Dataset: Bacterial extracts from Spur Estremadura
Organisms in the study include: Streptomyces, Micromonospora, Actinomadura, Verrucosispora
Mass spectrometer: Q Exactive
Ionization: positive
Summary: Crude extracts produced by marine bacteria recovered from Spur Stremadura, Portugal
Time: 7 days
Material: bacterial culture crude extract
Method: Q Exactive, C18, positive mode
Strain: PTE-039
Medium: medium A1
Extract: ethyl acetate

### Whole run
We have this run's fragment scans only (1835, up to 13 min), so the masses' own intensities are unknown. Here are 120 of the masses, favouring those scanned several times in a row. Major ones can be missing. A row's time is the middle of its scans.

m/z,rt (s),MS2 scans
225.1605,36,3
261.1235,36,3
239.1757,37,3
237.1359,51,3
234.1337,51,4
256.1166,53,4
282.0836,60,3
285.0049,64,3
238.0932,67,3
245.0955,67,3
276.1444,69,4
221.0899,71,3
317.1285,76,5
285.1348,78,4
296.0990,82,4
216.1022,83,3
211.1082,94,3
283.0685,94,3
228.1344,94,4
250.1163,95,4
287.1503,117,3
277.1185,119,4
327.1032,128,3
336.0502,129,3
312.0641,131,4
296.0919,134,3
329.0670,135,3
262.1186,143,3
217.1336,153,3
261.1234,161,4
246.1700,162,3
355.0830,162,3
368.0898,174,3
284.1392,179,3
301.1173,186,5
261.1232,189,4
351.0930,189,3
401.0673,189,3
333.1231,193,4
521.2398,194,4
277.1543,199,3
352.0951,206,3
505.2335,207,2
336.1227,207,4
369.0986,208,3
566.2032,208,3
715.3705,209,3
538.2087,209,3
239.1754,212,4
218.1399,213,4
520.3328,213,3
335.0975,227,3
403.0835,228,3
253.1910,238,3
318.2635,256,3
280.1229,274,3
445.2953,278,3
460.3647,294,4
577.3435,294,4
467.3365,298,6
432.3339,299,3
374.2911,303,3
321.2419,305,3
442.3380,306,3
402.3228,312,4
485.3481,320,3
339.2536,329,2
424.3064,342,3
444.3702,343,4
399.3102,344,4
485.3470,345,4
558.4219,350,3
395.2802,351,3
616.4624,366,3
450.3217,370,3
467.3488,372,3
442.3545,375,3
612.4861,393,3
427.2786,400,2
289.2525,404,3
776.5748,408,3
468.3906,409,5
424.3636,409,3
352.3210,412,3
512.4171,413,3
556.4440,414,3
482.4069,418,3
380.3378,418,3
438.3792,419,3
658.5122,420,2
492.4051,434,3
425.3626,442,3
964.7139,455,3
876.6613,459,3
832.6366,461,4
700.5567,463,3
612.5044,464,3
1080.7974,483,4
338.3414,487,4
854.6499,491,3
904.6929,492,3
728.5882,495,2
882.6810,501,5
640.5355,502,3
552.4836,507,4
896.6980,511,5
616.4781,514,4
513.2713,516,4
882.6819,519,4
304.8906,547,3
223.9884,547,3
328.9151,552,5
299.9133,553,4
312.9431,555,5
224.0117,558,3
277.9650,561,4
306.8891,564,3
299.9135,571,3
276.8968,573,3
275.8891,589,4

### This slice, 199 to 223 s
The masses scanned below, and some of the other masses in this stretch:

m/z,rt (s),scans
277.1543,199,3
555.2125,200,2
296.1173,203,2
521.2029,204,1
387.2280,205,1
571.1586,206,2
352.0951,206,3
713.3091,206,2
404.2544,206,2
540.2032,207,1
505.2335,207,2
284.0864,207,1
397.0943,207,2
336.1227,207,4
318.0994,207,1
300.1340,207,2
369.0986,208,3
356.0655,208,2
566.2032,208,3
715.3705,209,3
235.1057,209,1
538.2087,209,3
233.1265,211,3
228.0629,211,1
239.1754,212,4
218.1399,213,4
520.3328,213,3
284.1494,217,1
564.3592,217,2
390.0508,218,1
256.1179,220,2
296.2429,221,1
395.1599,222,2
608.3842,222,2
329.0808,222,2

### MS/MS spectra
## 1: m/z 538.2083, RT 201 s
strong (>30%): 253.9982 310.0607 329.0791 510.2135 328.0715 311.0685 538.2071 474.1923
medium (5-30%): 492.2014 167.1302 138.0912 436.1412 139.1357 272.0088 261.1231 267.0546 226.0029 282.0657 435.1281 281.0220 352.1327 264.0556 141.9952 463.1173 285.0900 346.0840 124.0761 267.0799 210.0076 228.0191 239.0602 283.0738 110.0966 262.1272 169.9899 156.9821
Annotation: Neutral losses: CO to 510.2135, CH2O2 to 492.2014, CH2O2 + H2O to 474.1923. By mass alone: 138.0912 C8H12NO+, 124.0761 C7H10NO+, 110.0966 C7H12N+.

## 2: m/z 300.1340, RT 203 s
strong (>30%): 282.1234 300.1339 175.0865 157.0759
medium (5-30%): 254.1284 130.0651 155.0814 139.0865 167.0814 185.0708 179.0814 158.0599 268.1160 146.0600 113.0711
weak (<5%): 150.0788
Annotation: [M+H]+ of C16H17N3O3; a weak lead is O=C1C2CC3(O)c4ccccc4NC3N2C(=O)C2CCCN12 or something close to it. Class: Indoles and derivatives.
Peaks: 113.0711: C5H9N2O+ (C11H9NO2 lost) | 130.0651: C9H8N+ (C7H10N2O3 lost) | 139.0865: C7H11N2O+ (C9H7NO2 lost) | 146.0600: C9H8NO+ (C7H10N2O2 lost) | 155.0814: C7H11N2O2+ (C9H7NO lost) | 157.0759: C10H9N2+ (C6H9NO3 lost) | 158.0599: C10H8NO+ (C6H10N2O2 lost) | 167.0814: C8H11N2O2+ (C8H7NO lost) | 175.0865: C10H11N2O+ (C6H7NO2 lost) | 179.0814: C9H11N2O2+ (C7H7NO lost) | 185.0708: C11H9N2O+ (C5H9NO2 lost) | 254.1284: C15H16N3O+ (CH2O2 lost) | 282.1234: C16H16N3O2+ (H2O lost) | 300.1339: C16H18N3O3+ precursor

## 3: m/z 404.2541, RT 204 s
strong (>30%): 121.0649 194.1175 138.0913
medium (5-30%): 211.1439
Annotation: Best ion formula, uncertain: C22H34N3O4+. This ion alone may not settle the call.
Peaks: 121.0649: C8H9O+ | 138.0913: C8H12NO+ | 194.1175: C11H16NO2+ | 211.1439: C11H19N2O2+ (C11H15NO2 lost)

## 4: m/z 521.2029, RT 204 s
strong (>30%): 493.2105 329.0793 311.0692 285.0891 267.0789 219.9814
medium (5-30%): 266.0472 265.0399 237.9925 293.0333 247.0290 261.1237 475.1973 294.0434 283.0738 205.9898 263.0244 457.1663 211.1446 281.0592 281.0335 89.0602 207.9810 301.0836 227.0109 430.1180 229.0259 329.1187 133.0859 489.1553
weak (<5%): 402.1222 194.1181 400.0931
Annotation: Neutral losses: CH2O2 to 475.1973. By mass alone: 133.0859 C6H13O3+, 89.0602 C4H9O2+.

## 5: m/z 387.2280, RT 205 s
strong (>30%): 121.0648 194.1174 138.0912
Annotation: Composition C22H31N2O4+; not identified further.
Peaks: 121.0648: C8H9O+ | 138.0912: C8H12NO+ | 194.1174: C11H16NO2+ (C11H15NO2 lost)

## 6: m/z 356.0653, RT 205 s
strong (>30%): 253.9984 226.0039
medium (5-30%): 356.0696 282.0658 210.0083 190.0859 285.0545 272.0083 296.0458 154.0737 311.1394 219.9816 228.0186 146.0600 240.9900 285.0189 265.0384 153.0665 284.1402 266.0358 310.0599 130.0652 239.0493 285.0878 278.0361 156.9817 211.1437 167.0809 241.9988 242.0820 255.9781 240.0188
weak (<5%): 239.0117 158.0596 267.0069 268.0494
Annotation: Neutral losses: C2H2O3 to 282.0658, C6H10O4 to 210.0083. By mass alone: 130.0652 C9H8N+.

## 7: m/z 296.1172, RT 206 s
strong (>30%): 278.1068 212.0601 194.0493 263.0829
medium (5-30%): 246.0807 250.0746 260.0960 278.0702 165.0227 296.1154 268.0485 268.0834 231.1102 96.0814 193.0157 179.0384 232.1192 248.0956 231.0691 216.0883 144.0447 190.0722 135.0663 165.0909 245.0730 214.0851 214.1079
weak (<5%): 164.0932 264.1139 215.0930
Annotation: Best ion formula, uncertain: C12H18N5O2S+.
Peaks: 96.0814: C6H10N+ | 135.0663: C6H7N4+ (C6H11NO2S lost) | 144.0447: C9H6NO+ (C3H12N4OS lost) | 164.0932: C7H10N5+ (C5H8O2S lost) | 165.0227: C6H5N4S+ (C6H13NO2 lost) | 179.0384: C7H7N4S+ (C5H11NO2 lost) | 190.0722: C8H8N5O+ (C4H10OS lost) | 194.0493: C7H8N5S+ (C5H10O2 lost) | 212.0601: C7H10N5OS+ (C5H8O lost) | 214.1079: C11H12N5+ | 215.0930: C11H11N4O+ | 216.0883: C10H10N5O+ | 231.0691: C11H11N4S+ | 232.1192: C11H14N5O+ (CH4OS lost) | 246.0807: C11H12N5S+ | 248.0956: C11H14N5S+ (CH4O2 lost) | 260.0960: C12H14N5S+ (2 H2O lost) | 263.0829: C11H13N5OS+• | 278.1068: C12H16N5OS+ (H2O lost) | 296.1154: C12H18N5O2S+ precursor

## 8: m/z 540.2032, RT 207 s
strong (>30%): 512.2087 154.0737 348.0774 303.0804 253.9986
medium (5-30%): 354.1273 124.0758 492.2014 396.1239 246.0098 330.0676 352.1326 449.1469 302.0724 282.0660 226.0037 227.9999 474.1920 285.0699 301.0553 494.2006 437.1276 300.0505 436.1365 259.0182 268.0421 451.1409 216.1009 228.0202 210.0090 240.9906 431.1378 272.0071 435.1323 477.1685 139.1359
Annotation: Neutral losses: CO to 512.2087, CH4S to 492.2014. By mass alone: 124.0758 C7H10NO+.

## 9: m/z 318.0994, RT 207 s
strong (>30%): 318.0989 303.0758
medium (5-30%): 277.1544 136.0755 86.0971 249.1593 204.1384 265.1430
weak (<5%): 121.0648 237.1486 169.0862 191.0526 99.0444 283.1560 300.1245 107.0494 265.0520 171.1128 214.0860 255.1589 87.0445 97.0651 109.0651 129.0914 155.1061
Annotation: Best ion formula, uncertain: C12H17N5NaO2S+. This ion alone may not settle the call.
Peaks: 86.0971: C5H12N+ | 87.0445: C4H7O2+ | 97.0651: C6H9O+ | 99.0444: C5H7O2+ | 107.0494: C7H7O+ | 109.0651: C7H9O+ | 121.0648: C8H9O+ (C4H8N5NaOS lost) | 129.0914: C7H13O2+ (C5H4N5NaS lost) | 136.0755: C8H10NO+ (C4H7N4NaOS lost) | 155.1061: C9H15O2+ (C3H2N5NaS lost) | 171.1128: C8H15N2O2+ (C4H2N3NaS lost) | 303.0758: C11H14N5NaO2S+• | 318.0989: C12H17N5NaO2S+ precursor

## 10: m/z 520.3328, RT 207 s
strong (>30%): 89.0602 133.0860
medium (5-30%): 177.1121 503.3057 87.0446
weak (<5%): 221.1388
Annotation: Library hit: undecaethylene glycol; C22H46O12; [M+NH4]+; OCCOCCOCCOCCOCCOCCOCCOCCOCCOCCOCCO. Compound class: Organooxygen compounds.
Peaks: 87.0446: C4H7O2+ | 89.0602: C4H9O2+ (*CCOCCO) | 133.0860: C6H13O3+ (*CCOCCOCCO) | 177.1121: C8H17O4+ (*CCOCCOCCOCCO) | 221.1388: C10H21O5+ (*CCOCCOCCOCCOCCO) | 503.3057: C22H47O12+ (NH3 lost)

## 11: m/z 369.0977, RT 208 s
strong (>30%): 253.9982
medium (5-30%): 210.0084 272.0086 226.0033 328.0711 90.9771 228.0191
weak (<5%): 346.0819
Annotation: Unassigned.

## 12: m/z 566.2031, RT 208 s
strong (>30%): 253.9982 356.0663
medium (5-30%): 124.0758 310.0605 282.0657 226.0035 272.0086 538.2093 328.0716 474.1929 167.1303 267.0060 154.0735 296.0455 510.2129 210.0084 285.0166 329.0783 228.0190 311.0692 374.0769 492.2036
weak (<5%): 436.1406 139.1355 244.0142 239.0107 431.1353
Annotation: Neutral losses: CO to 538.2093. By mass alone: 124.0758 C7H10NO+.

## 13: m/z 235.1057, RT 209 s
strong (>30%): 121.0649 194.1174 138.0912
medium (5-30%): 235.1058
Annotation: By mass alone: 138.0912 C8H12NO+, 121.0649 C8H9O+.

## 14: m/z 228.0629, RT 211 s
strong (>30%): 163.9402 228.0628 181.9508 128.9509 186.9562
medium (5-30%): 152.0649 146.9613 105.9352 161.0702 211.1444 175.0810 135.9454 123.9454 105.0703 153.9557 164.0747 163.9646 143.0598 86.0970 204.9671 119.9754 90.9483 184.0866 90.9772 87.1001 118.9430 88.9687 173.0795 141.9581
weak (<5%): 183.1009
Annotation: By mass alone: 105.0703 C8H9+, 86.0970 C5H12N+.

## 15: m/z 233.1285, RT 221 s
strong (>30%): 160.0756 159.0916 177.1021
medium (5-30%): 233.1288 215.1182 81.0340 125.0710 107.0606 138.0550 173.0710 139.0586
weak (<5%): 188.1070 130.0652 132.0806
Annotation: C13H17N2O2+; most likely C13H16N2O2 as [M+H]+. No structure assigned. Class: Indoles and derivatives.
Structure candidates for C13H16N2O2 [M+H]+, most likely first: C3:0 Serotonin, CCC(=O)NCCc1c[nH]c2ccc(O)cc12 (in silico) (10%) | none of these (90%)
Peaks: 81.0340: C5H5O+ (C8H12N2O lost) | 107.0606: C6H7N2+ (C7H10O2 lost) | 125.0710: C6H9N2O+ (C7H8O lost) | 130.0652: C9H8N+ (C4H9NO2 lost) | 132.0806: C9H10N+ (C4H7NO2 lost) | 138.0550: C7H8NO2+ (C6H9N lost) | 159.0916: C10H11N2+ (C3H6O2 lost) | 160.0756: C10H10NO+ (C3H7NO lost) | 173.0710: C10H9N2O+ (C3H8O lost) | 177.1021: C10H13N2O+ (C3H4O lost) | 188.1070: C12H14NO+ (CH3NO lost) | 215.1182: C13H15N2O+ (H2O lost) | 233.1288: C13H17N2O2+ precursor

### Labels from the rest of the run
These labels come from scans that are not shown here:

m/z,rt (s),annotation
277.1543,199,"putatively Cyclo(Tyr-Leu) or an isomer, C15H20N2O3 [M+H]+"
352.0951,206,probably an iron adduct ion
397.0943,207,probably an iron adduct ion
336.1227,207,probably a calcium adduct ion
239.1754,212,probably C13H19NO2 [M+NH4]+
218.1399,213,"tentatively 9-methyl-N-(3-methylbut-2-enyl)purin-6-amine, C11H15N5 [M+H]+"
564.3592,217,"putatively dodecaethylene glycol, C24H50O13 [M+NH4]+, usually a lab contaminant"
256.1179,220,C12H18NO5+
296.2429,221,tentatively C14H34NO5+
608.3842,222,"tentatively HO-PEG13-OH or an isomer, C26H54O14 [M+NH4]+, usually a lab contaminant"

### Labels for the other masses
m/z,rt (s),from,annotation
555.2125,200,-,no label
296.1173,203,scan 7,tentatively C12H18N5O2S+
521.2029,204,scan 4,no label
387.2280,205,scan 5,C22H31N2O4+
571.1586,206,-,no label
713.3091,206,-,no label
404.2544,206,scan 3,tentatively C22H34N3O4+
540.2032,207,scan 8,no label
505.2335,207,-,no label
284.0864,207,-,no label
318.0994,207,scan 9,tentatively C12H17N5NaO2S+
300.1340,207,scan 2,"tentatively O=C1C2CC3(O)c4ccccc4NC3N2C(=O)C2CCCN12 or an isomer, C16H17N3O3 [M+H]+"
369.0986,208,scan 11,no label
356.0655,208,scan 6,no label
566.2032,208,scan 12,no label
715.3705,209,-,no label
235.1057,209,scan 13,no label
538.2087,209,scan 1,no label
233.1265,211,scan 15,probably C13H16N2O2 [M+H]+
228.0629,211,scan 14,no label
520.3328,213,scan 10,"putatively undecaethylene glycol, C22H46O12 [M+NH4]+, usually a lab contaminant"
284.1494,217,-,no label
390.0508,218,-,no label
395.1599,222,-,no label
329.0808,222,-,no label